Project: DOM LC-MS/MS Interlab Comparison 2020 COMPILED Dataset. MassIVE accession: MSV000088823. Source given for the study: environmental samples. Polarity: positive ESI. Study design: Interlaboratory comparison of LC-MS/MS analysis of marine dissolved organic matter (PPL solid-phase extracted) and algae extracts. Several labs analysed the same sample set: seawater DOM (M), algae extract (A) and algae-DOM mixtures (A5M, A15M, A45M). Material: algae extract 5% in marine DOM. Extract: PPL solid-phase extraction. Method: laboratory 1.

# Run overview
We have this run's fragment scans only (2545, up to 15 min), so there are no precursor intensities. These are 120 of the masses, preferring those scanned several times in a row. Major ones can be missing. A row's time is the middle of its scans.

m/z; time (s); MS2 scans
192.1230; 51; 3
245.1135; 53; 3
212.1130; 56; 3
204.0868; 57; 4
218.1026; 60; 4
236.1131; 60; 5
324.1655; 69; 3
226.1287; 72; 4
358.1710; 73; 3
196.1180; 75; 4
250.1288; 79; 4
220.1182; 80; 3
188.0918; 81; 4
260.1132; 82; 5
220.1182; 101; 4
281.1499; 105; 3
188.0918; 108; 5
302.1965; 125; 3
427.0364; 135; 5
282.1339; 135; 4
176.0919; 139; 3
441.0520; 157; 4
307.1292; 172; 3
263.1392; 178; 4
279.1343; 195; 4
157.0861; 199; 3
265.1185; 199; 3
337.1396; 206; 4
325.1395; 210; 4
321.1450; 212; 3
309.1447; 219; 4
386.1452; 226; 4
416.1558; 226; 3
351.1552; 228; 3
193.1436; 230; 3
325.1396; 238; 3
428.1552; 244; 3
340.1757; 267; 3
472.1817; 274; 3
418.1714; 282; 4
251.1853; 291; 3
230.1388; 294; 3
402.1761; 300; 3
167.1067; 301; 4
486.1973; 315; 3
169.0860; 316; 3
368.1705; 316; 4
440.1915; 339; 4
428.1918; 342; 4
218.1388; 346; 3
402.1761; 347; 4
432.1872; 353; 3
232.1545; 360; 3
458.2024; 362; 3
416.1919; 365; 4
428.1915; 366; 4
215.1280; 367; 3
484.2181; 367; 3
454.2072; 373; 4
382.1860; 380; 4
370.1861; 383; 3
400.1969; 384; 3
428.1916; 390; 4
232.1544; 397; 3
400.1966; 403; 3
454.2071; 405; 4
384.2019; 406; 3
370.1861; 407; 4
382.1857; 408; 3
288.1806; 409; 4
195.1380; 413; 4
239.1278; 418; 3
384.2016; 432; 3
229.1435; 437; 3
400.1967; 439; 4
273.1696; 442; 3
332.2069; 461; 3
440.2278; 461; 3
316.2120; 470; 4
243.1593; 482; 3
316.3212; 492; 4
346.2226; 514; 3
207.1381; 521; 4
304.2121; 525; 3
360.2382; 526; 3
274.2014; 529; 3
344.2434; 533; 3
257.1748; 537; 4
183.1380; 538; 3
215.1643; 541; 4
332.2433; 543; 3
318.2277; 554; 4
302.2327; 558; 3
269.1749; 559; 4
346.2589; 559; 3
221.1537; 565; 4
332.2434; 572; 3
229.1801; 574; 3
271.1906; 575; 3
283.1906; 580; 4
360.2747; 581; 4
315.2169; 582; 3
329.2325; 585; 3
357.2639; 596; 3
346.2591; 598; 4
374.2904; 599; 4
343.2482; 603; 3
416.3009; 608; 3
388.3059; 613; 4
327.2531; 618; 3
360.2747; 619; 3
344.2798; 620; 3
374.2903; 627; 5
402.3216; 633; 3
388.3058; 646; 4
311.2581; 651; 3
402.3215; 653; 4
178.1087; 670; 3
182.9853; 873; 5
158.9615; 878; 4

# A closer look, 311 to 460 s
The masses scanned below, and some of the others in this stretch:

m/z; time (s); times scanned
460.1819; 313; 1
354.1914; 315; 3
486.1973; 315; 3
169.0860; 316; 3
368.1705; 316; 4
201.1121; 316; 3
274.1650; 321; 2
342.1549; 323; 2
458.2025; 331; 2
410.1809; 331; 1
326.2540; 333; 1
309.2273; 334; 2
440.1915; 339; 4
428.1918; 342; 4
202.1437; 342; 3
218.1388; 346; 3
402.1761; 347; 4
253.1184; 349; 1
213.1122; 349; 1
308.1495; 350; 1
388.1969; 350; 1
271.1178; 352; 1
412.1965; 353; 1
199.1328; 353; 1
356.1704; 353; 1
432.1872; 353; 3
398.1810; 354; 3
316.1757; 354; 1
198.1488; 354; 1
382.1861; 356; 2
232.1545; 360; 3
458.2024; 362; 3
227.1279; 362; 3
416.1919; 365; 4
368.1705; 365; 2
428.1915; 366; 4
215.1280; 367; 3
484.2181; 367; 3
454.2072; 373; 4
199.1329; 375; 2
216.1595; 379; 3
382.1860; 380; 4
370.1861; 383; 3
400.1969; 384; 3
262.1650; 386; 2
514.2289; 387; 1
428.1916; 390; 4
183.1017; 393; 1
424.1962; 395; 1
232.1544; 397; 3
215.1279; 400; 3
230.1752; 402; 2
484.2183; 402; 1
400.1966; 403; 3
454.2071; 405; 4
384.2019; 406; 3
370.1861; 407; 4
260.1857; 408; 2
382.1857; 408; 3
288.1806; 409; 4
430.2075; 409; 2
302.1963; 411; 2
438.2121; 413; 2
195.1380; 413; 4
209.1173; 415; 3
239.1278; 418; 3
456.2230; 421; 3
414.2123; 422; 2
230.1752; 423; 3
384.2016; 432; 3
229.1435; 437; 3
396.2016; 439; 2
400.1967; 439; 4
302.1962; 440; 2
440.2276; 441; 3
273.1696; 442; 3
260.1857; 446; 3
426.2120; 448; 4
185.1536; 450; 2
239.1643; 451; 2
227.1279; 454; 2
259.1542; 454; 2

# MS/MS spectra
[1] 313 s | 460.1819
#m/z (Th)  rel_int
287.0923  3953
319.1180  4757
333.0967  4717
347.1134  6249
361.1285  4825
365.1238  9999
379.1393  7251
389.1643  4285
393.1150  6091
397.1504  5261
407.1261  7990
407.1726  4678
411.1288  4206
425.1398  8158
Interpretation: Ion C20H30NO11+, likely [M+NH4]+ of C20H26O11; structure open. Estimated probability 0.95.
Peak formulas, by exact mass:
m/z 319.1180 C17H19O6+
m/z 333.0967 C17H17O7+
m/z 347.1134 C18H19O7+
m/z 361.1285 C19H21O7+
m/z 365.1238 C18H21O8+
m/z 379.1393 C19H23O8+
m/z 397.1504 C19H25O9+ (CH5NO2 lost)
m/z 411.1288 C19H23O10+

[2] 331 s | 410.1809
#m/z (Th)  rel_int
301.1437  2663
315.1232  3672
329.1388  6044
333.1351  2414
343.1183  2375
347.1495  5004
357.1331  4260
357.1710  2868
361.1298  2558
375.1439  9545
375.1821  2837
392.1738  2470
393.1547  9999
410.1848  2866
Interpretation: Composition C20H28NO8+; not identified further. Estimated probability 1.00.
Peak formulas, by exact mass:
m/z 301.1437 C18H21O4+
m/z 315.1232 C18H19O5+
m/z 329.1388 C19H21O5+
m/z 343.1183 C19H19O6+
m/z 347.1495 C19H23O6+ (CH5NO2 lost)
m/z 357.1331 C20H21O6+ (2 H2O + NH3 lost)
m/z 375.1439 C20H23O7+ (H2O + NH3 lost)
m/z 393.1547 C20H25O8+ (NH3 lost)
m/z 410.1848 C20H28NO8+ (precursor)

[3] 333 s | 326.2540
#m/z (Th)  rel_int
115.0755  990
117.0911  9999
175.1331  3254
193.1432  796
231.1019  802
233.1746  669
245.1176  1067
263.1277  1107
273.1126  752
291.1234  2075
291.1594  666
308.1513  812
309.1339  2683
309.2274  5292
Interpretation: Ion C15H36NO6+, likely [M+NH4]+ of C15H32O6; structure open. Estimated probability 0.98. Class: Organooxygen compounds.
Peak formulas, by exact mass:
m/z 115.0755 C6H11O2+
m/z 117.0911 C6H13O2+
m/z 175.1331 C9H19O3+
m/z 193.1432 C9H21O4+
m/z 233.1746 C12H25O4+
m/z 309.2274 C15H33O6+ (NH3 lost)

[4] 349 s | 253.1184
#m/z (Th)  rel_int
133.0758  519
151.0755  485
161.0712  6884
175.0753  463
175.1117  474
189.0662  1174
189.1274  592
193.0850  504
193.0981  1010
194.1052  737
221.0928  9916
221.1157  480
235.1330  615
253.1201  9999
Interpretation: Ion C12H17N2O4+, likely [M+H]+ of C12H16N2O4; structure open. Estimated probability 0.97.
Candidates for C12H16N2O4 [M+H]+, with the chance of each:
methyl 3-[5-(3-methoxy-3-oxopropyl)pyrazin-2-yl]propanoate, COC(=O)CCc1cnc(CCC(=O)OC)cn1 0.11
none of these 0.89
Peak formulas, by exact mass:
m/z 133.0758 C8H9N2+
m/z 151.0755 C9H11O2+
m/z 161.0712 C9H9N2O+ (C3H8O3 lost)
m/z 175.0753 C11H11O2+ (CH6N2O2 lost)
m/z 189.0662 C10H9N2O2+
m/z 193.0981 C10H13N2O2+ (C2H4O2 lost)
m/z 221.0928 C11H13N2O3+ (CH4O lost)
m/z 253.1201 C12H17N2O4+ (precursor)

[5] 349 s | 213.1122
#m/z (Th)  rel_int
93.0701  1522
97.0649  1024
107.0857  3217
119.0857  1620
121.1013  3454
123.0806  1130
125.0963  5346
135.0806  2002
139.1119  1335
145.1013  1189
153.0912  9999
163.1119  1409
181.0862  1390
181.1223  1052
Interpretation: Composition C11H17O4+; not identified further. Estimated probability 1.00.
Peak formulas, by exact mass:
m/z 93.0701 C7H9+
m/z 97.0649 C6H9O+
m/z 107.0857 C8H11+
m/z 119.0857 C9H11+ (C2H6O4 lost)
m/z 121.1013 C9H13+ (C2H4O4 lost)
m/z 123.0806 C8H11O+ (C3H6O3 lost)
m/z 125.0963 C8H13O+ (C3H4O3 lost)
m/z 135.0806 C9H11O+ (C2H6O3 lost)
m/z 139.1119 C9H15O+ (C2H2O3 lost)
m/z 153.0912 C9H13O2+ (C2H4O2 lost)
m/z 181.0862 C10H13O3+ (CH4O lost)

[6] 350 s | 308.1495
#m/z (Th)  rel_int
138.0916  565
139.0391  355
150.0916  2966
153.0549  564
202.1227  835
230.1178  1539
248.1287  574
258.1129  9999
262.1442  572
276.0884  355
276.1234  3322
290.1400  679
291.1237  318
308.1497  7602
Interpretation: Ion C16H22NO5+, likely [M+H]+ of C16H21NO5; structure open. Estimated probability 0.91.
Peak formulas, by exact mass:
m/z 138.0916 C8H12NO+
m/z 150.0916 C9H12NO+
m/z 153.0549 C8H9O3+
m/z 202.1227 C13H16NO+
m/z 230.1178 C14H16NO2+ (C2H6O3 lost)
m/z 248.1287 C14H18NO3+ (C2H4O2 lost)
m/z 258.1129 C15H16NO3+
m/z 262.1442 C15H20NO3+ (CH2O2 lost)
m/z 276.1234 C15H18NO4+ (CH4O lost)
m/z 290.1400 C16H20NO4+ (H2O lost)
m/z 308.1497 C16H22NO5+ (precursor)

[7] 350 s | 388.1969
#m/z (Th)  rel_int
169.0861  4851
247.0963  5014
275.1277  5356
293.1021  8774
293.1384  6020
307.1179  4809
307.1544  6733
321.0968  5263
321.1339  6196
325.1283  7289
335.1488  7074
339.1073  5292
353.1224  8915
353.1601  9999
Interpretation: Ion C18H30NO8+, likely [M+NH4]+ of C18H26O8; structure open. Estimated probability 0.95.
Peak formulas, by exact mass:
m/z 169.0861 C9H13O3+
m/z 275.1277 C16H19O4+
m/z 293.1021 C15H17O6+
m/z 293.1384 C16H21O5+
m/z 307.1179 C16H19O6+
m/z 307.1544 C17H23O5+
m/z 321.1339 C17H21O6+
m/z 325.1283 C16H21O7+
m/z 335.1488 C18H23O6+ (2 H2O + NH3 lost)
m/z 353.1601 C18H25O7+ (H2O + NH3 lost)

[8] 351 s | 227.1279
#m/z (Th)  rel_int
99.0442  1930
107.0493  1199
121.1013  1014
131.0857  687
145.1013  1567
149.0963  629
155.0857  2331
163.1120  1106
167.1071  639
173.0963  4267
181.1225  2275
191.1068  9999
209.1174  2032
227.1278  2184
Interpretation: Ion C12H19O4+, likely [M+H]+ of C12H18O4; structure open. Estimated probability 0.92.
Peak formulas, by exact mass:
m/z 99.0442 C5H7O2+
m/z 107.0493 C7H7O+
m/z 121.1013 C9H13+
m/z 131.0857 C10H11+
m/z 145.1013 C11H13+
m/z 149.0963 C10H13O+ (C2H6O3 lost)
m/z 155.0857 C12H11+
m/z 163.1120 C11H15O+ (CH2O2 + H2O lost)
m/z 167.1071 C10H15O2+ (C2H4O2 lost)
m/z 173.0963 C12H13O+ (3 H2O lost)
m/z 181.1225 C11H17O2+ (CH2O2 lost)
m/z 191.1068 C12H15O2+ (2 H2O lost)
m/z 209.1174 C12H17O3+ (H2O lost)
m/z 227.1278 C12H19O4+ (precursor)

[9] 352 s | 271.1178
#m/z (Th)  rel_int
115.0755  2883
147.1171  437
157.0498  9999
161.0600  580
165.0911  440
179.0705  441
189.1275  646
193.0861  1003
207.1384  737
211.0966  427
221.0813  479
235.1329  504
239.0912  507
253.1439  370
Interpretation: Ion C13H19O6+, likely [M+H]+ of C13H18O6; structure open. Estimated probability 0.87.
Peak formulas, by exact mass:
m/z 115.0755 C6H11O2+
m/z 147.1171 C11H15+
m/z 157.0498 C7H9O4+
m/z 161.0600 C10H9O2+
m/z 165.0911 C10H13O2+
m/z 179.0705 C10H11O3+ (C3H8O3 lost)
m/z 193.0861 C11H13O3+ (C2H6O3 lost)
m/z 211.0966 C11H15O4+ (C2H4O2 lost)
m/z 221.0813 C12H13O4+
m/z 239.0912 C12H15O5+ (CH4O lost)

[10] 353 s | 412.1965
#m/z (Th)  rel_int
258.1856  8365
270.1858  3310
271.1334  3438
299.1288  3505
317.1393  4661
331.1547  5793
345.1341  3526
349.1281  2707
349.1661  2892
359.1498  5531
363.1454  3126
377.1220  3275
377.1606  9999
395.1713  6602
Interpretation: Composition C20H30NO8+; not identified further. Estimated probability 1.00.
Peak formulas, by exact mass:
m/z 258.1856 C17H24NO+
m/z 270.1858 C18H24NO+
m/z 271.1334 C17H19O3+
m/z 299.1288 C18H19O4+
m/z 317.1393 C18H21O5+
m/z 331.1547 C19H23O5+
m/z 345.1341 C19H21O6+
m/z 349.1281 C18H21O7+
m/z 359.1498 C20H23O6+ (2 H2O + NH3 lost)
m/z 377.1606 C20H25O7+ (H2O + NH3 lost)
m/z 395.1713 C20H27O8+ (NH3 lost)

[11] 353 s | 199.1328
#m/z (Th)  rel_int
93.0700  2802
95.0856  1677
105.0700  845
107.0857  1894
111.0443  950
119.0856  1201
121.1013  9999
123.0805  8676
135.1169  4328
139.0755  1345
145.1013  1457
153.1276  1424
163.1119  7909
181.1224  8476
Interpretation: Ion C11H19O3+, likely [M+H]+ of C11H18O3; structure open. Estimated probability 0.87.
Peak formulas, by exact mass:
m/z 93.0700 C7H9+
m/z 95.0856 C7H11+
m/z 105.0700 C8H9+
m/z 107.0857 C8H11+ (C3H8O3 lost)
m/z 111.0443 C6H7O2+ (C5H12O lost)
m/z 119.0856 C9H11+
m/z 121.1013 C9H13+ (C2H6O3 lost)
m/z 123.0805 C8H11O+ (C3H8O2 lost)
m/z 135.1169 C10H15+ (CH2O2 + H2O lost)
m/z 139.0755 C8H11O2+ (C3H8O lost)
m/z 145.1013 C11H13+ (3 H2O lost)
m/z 153.1276 C10H17O+ (CH2O2 lost)
m/z 163.1119 C11H15O+ (2 H2O lost)
m/z 181.1224 C11H17O2+ (H2O lost)

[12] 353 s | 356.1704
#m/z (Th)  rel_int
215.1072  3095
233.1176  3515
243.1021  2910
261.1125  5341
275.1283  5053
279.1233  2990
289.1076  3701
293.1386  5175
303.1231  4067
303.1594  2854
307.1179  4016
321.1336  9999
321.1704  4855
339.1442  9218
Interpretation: Composition C17H26NO7+; not identified further. Estimated probability 1.00.
Peak formulas, by exact mass:
m/z 215.1072 C14H15O2+
m/z 233.1176 C14H17O3+
m/z 243.1021 C15H15O3+
m/z 261.1125 C15H17O4+
m/z 275.1283 C16H19O4+
m/z 279.1233 C15H19O5+ (C2H7NO2 lost)
m/z 289.1076 C16H17O5+
m/z 293.1386 C16H21O5+ (CH5NO2 lost)
m/z 303.1231 C17H19O5+ (2 H2O + NH3 lost)
m/z 307.1179 C16H19O6+
m/z 321.1336 C17H21O6+ (H2O + NH3 lost)
m/z 339.1442 C17H23O7+ (NH3 lost)

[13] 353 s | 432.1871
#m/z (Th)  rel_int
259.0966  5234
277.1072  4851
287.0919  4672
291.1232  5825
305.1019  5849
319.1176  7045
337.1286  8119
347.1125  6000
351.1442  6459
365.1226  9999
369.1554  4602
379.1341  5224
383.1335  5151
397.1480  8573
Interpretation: Ion C19H30NO10+, likely [M+NH4]+ of C19H26O10; structure open. Estimated probability 0.95.
Peak formulas, by exact mass:
m/z 287.0919 C16H15O5+
m/z 291.1232 C16H19O5+
m/z 305.1019 C16H17O6+
m/z 319.1176 C17H19O6+
m/z 337.1286 C17H21O7+
m/z 347.1125 C18H19O7+
m/z 351.1442 C18H23O7+
m/z 365.1226 C18H21O8+
m/z 369.1554 C18H25O8+ (CH5NO2 lost)
m/z 383.1335 C18H23O9+

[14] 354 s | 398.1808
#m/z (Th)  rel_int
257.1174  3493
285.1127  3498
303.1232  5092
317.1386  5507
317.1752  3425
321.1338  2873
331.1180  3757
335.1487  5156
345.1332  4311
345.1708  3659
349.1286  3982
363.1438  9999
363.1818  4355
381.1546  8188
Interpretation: Ion C19H28NO8+, likely [M+NH4]+ of C19H24O8; structure open. Estimated probability 1.00.
Peak formulas, by exact mass:
m/z 257.1174 C16H17O3+
m/z 285.1127 C17H17O4+
m/z 303.1232 C17H19O5+
m/z 317.1386 C18H21O5+
m/z 321.1338 C17H21O6+ (C2H7NO2 lost)
m/z 331.1180 C18H19O6+
m/z 335.1487 C18H23O6+ (CH5NO2 lost)
m/z 345.1332 C19H21O6+ (2 H2O + NH3 lost)
m/z 349.1286 C18H21O7+
m/z 363.1438 C19H23O7+ (H2O + NH3 lost)
m/z 381.1546 C19H25O8+ (NH3 lost)

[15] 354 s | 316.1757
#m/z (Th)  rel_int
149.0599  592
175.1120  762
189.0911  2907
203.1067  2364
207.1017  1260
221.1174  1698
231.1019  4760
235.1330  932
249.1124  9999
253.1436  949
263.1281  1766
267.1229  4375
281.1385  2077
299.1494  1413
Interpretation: Ion C15H26NO6+, likely [M+NH4]+ of C15H22O6; structure open. Estimated probability 1.00.
Peak formulas, by exact mass:
m/z 149.0599 C9H9O2+
m/z 175.1120 C12H15O+
m/z 189.0911 C12H13O2+
m/z 203.1067 C13H15O2+
m/z 207.1017 C12H15O3+
m/z 221.1174 C13H17O3+
m/z 231.1019 C14H15O3+
m/z 235.1330 C14H19O3+
m/z 249.1124 C14H17O4+
m/z 253.1436 C14H21O4+ (CH5NO2 lost)
m/z 263.1281 C15H19O4+ (2 H2O + NH3 lost)
m/z 267.1229 C14H19O5+
m/z 281.1385 C15H21O5+ (H2O + NH3 lost)
m/z 299.1494 C15H23O6+ (NH3 lost)

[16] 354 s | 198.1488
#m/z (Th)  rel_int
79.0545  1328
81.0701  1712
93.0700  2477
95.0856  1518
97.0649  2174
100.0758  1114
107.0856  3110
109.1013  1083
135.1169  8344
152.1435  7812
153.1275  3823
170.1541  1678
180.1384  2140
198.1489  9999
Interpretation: Composition C11H20NO2+; not identified further. Estimated probability 1.00.
Peak formulas, by exact mass:
m/z 79.0545 C6H7+
m/z 81.0701 C6H9+
m/z 93.0700 C7H9+
m/z 95.0856 C7H11+
m/z 97.0649 C6H9O+
m/z 100.0758 C5H10NO+ (C6H10O lost)
m/z 107.0856 C8H11+ (C3H9NO2 lost)
m/z 109.1013 C8H13+ (C3H7NO2 lost)
m/z 135.1169 C10H15+ (CH5NO2 lost)
m/z 152.1435 C10H18N+ (CH2O2 lost)
m/z 153.1275 C10H17O+ (CH3NO lost)
m/z 170.1541 C10H20NO+ (CO lost)
m/z 180.1384 C11H18NO+ (H2O lost)
m/z 198.1489 C11H20NO2+ (precursor)

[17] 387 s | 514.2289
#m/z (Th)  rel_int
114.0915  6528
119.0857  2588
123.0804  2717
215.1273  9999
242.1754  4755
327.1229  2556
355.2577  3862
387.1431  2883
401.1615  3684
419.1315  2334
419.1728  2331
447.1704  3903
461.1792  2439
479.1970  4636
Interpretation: Composition C24H36NO11+; not identified further. Estimated probability 0.94.
Peak formulas, by exact mass:
m/z 119.0857 C9H11+
m/z 123.0804 C8H11O+
m/z 215.1273 C11H19O4+
m/z 242.1754 C13H24NO3+

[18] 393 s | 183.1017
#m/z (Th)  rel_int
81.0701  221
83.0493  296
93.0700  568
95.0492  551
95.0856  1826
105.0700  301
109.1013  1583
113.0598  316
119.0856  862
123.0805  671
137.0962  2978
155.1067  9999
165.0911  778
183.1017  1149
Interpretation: Level 3: related to the [M+H]+ ion of Safranal, CC1=C(C=O)C(C)(C)CC=C1, with +O2 (+31.9898 Da). Likely C10H14O3, observed as [M+H]+. Reads as two more oxygens. The scaffold is a hypothesis.
Peak formulas, by exact mass:
m/z 81.0701 C6H9+
m/z 93.0700 C7H9+ (C3H6O3 lost)
m/z 95.0856 C7H11+ (C3H4O3 lost)
m/z 105.0700 C8H9+ (C2H6O3 lost)
m/z 109.1013 C8H13+ (C2H2O3 lost)
m/z 113.0598 C6H9O2+ (C4H6O lost)
m/z 123.0805 C8H11O+ (C2H4O2 lost)
m/z 155.1067 C9H15O2+ (CO lost)
m/z 165.0911 C10H13O2+ (H2O lost)
m/z 183.1017 C10H15O3+ (precursor)

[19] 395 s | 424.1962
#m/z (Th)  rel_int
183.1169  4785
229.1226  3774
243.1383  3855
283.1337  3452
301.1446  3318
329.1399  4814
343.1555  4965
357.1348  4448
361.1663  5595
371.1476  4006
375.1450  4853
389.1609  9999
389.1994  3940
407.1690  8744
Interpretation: Ion C21H30NO8+, likely [M+NH4]+ of C21H26O8; structure open. Estimated probability 0.93.
Peak formulas, by exact mass:
m/z 183.1169 C14H15+
m/z 229.1226 C15H17O2+
m/z 243.1383 C16H19O2+
m/z 283.1337 C18H19O3+
m/z 301.1446 C18H21O4+
m/z 375.1450 C20H23O7+
m/z 389.1609 C21H25O7+ (H2O + NH3 lost)

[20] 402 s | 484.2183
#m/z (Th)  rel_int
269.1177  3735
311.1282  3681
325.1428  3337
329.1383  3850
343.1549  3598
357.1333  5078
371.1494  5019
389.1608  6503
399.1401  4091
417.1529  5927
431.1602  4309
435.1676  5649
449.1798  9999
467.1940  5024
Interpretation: Composition C23H34NO10+; not identified further. Estimated probability 1.00.
Peak formulas, by exact mass:
m/z 343.1549 C20H23O5+
m/z 357.1333 C20H21O6+
m/z 371.1494 C21H23O6+
m/z 389.1608 C21H25O7+
m/z 449.1798 C23H29O9+ (H2O + NH3 lost)

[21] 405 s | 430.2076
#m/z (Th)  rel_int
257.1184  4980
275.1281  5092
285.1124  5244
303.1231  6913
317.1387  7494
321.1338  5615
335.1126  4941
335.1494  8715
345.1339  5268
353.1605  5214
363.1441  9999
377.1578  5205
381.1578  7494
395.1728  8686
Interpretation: Ion C20H32NO9+, likely [M+NH4]+ of C20H28O9; structure open. Estimated probability 0.98.
Peak formulas, by exact mass:
m/z 285.1124 C17H17O4+
m/z 303.1231 C17H19O5+
m/z 317.1387 C18H21O5+
m/z 321.1338 C17H21O6+
m/z 335.1126 C17H19O7+
m/z 335.1494 C18H23O6+
m/z 345.1339 C19H21O6+
m/z 353.1605 C18H25O7+ (C2H7NO2 lost)
m/z 363.1441 C19H23O7+

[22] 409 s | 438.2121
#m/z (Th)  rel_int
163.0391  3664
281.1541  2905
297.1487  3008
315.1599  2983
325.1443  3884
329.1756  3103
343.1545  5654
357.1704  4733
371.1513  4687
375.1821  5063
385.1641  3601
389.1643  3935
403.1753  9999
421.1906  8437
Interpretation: Ion C22H32NO8+, likely [M+NH4]+ of C22H28O8; structure open. Estimated probability 0.95. Class: Prenol lipids.
Peak formulas, by exact mass:
m/z 163.0391 C9H7O3+
m/z 281.1541 C19H21O2+
m/z 297.1487 C19H21O3+
m/z 315.1599 C19H23O4+
m/z 325.1443 C20H21O4+
m/z 329.1756 C20H25O4+
m/z 343.1545 C20H23O5+
m/z 357.1704 C21H25O5+
m/z 385.1641 C22H25O6+ (2 H2O + NH3 lost)
m/z 403.1753 C22H27O7+ (H2O + NH3 lost)

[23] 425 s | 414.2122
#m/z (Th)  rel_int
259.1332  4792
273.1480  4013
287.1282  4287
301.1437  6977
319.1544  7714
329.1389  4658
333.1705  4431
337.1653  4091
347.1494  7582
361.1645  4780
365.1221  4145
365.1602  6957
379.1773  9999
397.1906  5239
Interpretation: Ion C20H32NO8+, likely [M+NH4]+ of C20H28O8; structure open. Estimated probability 0.99.
Peak formulas, by exact mass:
m/z 273.1480 C17H21O3+
m/z 287.1282 C17H19O4+
m/z 301.1437 C18H21O4+
m/z 319.1544 C18H23O5+
m/z 329.1389 C19H21O5+
m/z 333.1705 C19H25O5+
m/z 337.1653 C18H25O6+ (C2H7NO2 lost)
m/z 347.1494 C19H23O6+
m/z 361.1645 C20H25O6+ (2 H2O + NH3 lost)
m/z 365.1602 C19H25O7+

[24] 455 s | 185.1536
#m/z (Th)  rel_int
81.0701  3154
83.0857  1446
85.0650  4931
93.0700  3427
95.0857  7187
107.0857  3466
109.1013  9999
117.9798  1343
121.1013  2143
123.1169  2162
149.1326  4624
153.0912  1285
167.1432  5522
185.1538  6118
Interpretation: Ion C11H21O2+, likely [M+H]+ of C11H20O2; structure open. Estimated probability 0.96.
Peak formulas, by exact mass:
m/z 81.0701 C6H9+
m/z 83.0857 C6H11+
m/z 85.0650 C5H9O+
m/z 93.0700 C7H9+
m/z 95.0857 C7H11+ (C4H10O2 lost)
m/z 107.0857 C8H11+
m/z 109.1013 C8H13+ (C3H8O2 lost)
m/z 121.1013 C9H13+
m/z 123.1169 C9H15+ (C2H6O2 lost)
m/z 149.1326 C11H17+ (2 H2O lost)
m/z 167.1432 C11H19O+ (H2O lost)
m/z 185.1538 C11H21O2+ (precursor)

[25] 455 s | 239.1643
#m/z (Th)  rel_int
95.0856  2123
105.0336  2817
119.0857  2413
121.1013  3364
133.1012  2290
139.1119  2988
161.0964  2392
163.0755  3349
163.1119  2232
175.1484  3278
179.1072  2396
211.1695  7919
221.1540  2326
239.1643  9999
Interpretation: Composition C14H23O3+; not identified further. Estimated probability 0.99.
Peak formulas, by exact mass:
m/z 95.0856 C7H11+
m/z 105.0336 C7H5O+
m/z 119.0857 C9H11+
m/z 121.1013 C9H13+
m/z 133.1012 C10H13+
m/z 139.1119 C9H15O+
m/z 161.0964 C11H13O+
m/z 163.1119 C11H15O+ (C3H8O2 lost)
m/z 175.1484 C13H19+ (CH2O2 + H2O lost)
m/z 179.1072 C11H15O2+ (C3H8O lost)
m/z 211.1695 C13H23O2+ (CO lost)
m/z 221.1540 C14H21O2+ (H2O lost)
m/z 239.1643 C14H23O3+ (precursor)

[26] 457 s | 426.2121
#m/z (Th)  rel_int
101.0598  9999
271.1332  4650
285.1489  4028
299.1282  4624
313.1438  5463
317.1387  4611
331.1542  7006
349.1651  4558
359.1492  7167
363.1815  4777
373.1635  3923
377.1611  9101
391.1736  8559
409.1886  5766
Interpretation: Ion C21H32NO8+, likely [M+NH4]+ of C21H28O8; structure open. Estimated probability 0.95.
Peak formulas, by exact mass:
m/z 101.0598 C5H9O2+
m/z 285.1489 C18H21O3+
m/z 299.1282 C18H19O4+
m/z 313.1438 C19H21O4+
m/z 317.1387 C18H21O5+
m/z 331.1542 C19H23O5+
m/z 349.1651 C19H25O6+ (C2H7NO2 lost)
m/z 359.1492 C20H23O6+
m/z 363.1815 C20H27O6+ (CH5NO2 lost)

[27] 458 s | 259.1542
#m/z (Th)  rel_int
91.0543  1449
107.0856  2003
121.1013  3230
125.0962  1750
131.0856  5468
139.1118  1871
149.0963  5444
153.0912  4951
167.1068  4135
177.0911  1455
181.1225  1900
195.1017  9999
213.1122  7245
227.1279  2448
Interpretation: Ion C13H23O5+, likely [M+H]+ of C13H22O5; structure open. Estimated probability 0.96.
Candidates for C13H22O5 [M+H]+, with the chance of each:
dimethyl 4-oxoundecanedioate, COC(=O)CCCCCCC(=O)CCC(=O)OC 0.13
none of these 0.87
Peak formulas, by exact mass:
m/z 91.0543 C7H7+
m/z 107.0856 C8H11+
m/z 121.1013 C9H13+
m/z 125.0962 C8H13O+
m/z 131.0856 C10H11+
m/z 139.1118 C9H15O+
m/z 149.0963 C10H13O+
m/z 153.0912 C9H13O2+
m/z 167.1068 C10H15O2+ (C3H8O3 lost)
m/z 177.0911 C11H13O2+
m/z 181.1225 C11H17O2+ (C2H6O3 lost)
m/z 195.1017 C11H15O3+
m/z 213.1122 C11H17O4+ (C2H6O lost)
m/z 227.1279 C12H19O4+ (CH4O lost)

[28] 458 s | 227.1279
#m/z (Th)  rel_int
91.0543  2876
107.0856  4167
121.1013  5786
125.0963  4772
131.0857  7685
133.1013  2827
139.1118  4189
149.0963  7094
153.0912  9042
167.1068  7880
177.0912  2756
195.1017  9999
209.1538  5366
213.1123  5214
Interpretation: Composition C12H19O4+; not identified further. Estimated probability 1.00.
Peak formulas, by exact mass:
m/z 91.0543 C7H7+
m/z 107.0856 C8H11+
m/z 121.1013 C9H13+
m/z 125.0963 C8H13O+
m/z 131.0857 C10H11+
m/z 133.1013 C10H13+ (C2H6O4 lost)
m/z 139.1118 C9H15O+ (C3H4O3 lost)
m/z 149.0963 C10H13O+ (C2H6O3 lost)
m/z 153.0912 C9H13O2+ (C3H6O2 lost)
m/z 167.1068 C10H15O2+ (C2H4O2 lost)
m/z 177.0912 C11H13O2+
m/z 195.1017 C11H15O3+ (CH4O lost)
m/z 213.1123 C11H17O4+ (CH2 lost)

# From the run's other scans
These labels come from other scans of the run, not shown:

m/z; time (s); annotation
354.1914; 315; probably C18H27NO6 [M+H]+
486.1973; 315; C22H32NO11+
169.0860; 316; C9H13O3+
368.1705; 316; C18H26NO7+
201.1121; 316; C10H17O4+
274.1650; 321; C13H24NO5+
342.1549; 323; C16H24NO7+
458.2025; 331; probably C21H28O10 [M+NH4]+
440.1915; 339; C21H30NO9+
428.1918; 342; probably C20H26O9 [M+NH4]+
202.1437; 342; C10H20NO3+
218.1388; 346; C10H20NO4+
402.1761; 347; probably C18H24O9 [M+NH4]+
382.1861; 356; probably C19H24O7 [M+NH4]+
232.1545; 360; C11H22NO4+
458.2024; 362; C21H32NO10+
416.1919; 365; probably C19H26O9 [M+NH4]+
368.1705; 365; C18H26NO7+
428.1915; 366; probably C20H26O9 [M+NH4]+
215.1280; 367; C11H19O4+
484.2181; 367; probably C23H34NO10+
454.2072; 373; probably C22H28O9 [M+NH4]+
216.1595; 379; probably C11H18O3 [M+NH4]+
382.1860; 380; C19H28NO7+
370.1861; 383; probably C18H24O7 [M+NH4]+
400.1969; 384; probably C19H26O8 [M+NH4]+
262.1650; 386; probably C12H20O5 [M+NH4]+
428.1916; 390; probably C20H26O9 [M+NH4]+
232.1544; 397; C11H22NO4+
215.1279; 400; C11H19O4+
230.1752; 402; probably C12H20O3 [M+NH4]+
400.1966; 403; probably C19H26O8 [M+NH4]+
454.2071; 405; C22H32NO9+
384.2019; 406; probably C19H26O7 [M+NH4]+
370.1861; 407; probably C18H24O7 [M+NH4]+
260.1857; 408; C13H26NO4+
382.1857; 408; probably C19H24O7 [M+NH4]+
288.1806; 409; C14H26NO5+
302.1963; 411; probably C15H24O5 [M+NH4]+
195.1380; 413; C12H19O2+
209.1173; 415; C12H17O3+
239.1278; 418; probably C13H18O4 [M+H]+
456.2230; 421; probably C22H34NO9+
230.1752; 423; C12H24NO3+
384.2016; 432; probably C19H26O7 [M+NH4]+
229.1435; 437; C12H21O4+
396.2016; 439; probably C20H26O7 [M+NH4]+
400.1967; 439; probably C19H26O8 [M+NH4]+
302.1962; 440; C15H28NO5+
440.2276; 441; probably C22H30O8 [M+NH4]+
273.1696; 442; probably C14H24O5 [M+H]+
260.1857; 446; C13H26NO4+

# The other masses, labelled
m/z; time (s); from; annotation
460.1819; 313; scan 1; probably C20H26O11 [M+NH4]+
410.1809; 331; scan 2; C20H28NO8+
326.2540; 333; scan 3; probably C15H32O6 [M+NH4]+
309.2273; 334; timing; probably [M+H]+ of the molecule that gives 326.2540 (C15H32O6)
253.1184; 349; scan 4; probably C12H16N2O4 [M+H]+
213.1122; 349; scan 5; C11H17O4+
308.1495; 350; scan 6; probably C16H21NO5 [M+H]+
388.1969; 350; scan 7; probably C18H26O8 [M+NH4]+
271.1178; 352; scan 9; probably C13H18O6 [M+H]+
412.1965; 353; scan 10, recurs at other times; C20H30NO8+ (perhaps background, or a peak's tail)
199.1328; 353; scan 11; probably C11H18O3 [M+H]+
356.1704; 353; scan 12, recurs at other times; C17H26NO7+ (perhaps background, or a peak's tail)
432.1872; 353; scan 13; probably C19H26O10 [M+NH4]+
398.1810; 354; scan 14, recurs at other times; probably C19H24O8 [M+NH4]+ (perhaps background, or a peak's tail)
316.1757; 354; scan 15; probably C15H22O6 [M+NH4]+
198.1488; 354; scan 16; C11H20NO2+
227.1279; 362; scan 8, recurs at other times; probably C12H18O4 [M+H]+ (perhaps background, or a peak's tail)
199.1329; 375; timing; probably [M+H]+ of the molecule that gives 216.1595 (C11H18O3)
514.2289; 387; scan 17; C24H36NO11+
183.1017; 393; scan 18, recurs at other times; probably C10H14O3 [M+H]+ (perhaps background, or a peak's tail)
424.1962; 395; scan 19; probably C21H26O8 [M+NH4]+
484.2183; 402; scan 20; C23H34NO10+
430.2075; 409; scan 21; probably C20H28O9 [M+NH4]+
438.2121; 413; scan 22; probably C22H28O8 [M+NH4]+
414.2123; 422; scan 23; probably C20H28O8 [M+NH4]+
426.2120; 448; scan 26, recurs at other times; probably C21H28O8 [M+NH4]+ (perhaps background, or a peak's tail)
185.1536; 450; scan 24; probably C11H20O2 [M+H]+
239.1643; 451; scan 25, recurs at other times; C14H23O3+ (perhaps background, or a peak's tail)
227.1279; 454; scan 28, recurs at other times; C12H19O4+ (perhaps background, or a peak's tail)
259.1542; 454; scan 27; probably C13H22O5 [M+H]+

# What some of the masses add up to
- At 333 s, 2 masses probably come from one molecule, C15H32O6: 326.2540 [M+NH4]+ and 309.2273 [M+H]+.
- At 379 s, 2 masses probably come from one molecule, C11H18O3: 216.1595 [M+NH4]+ and 199.1329 [M+H]+.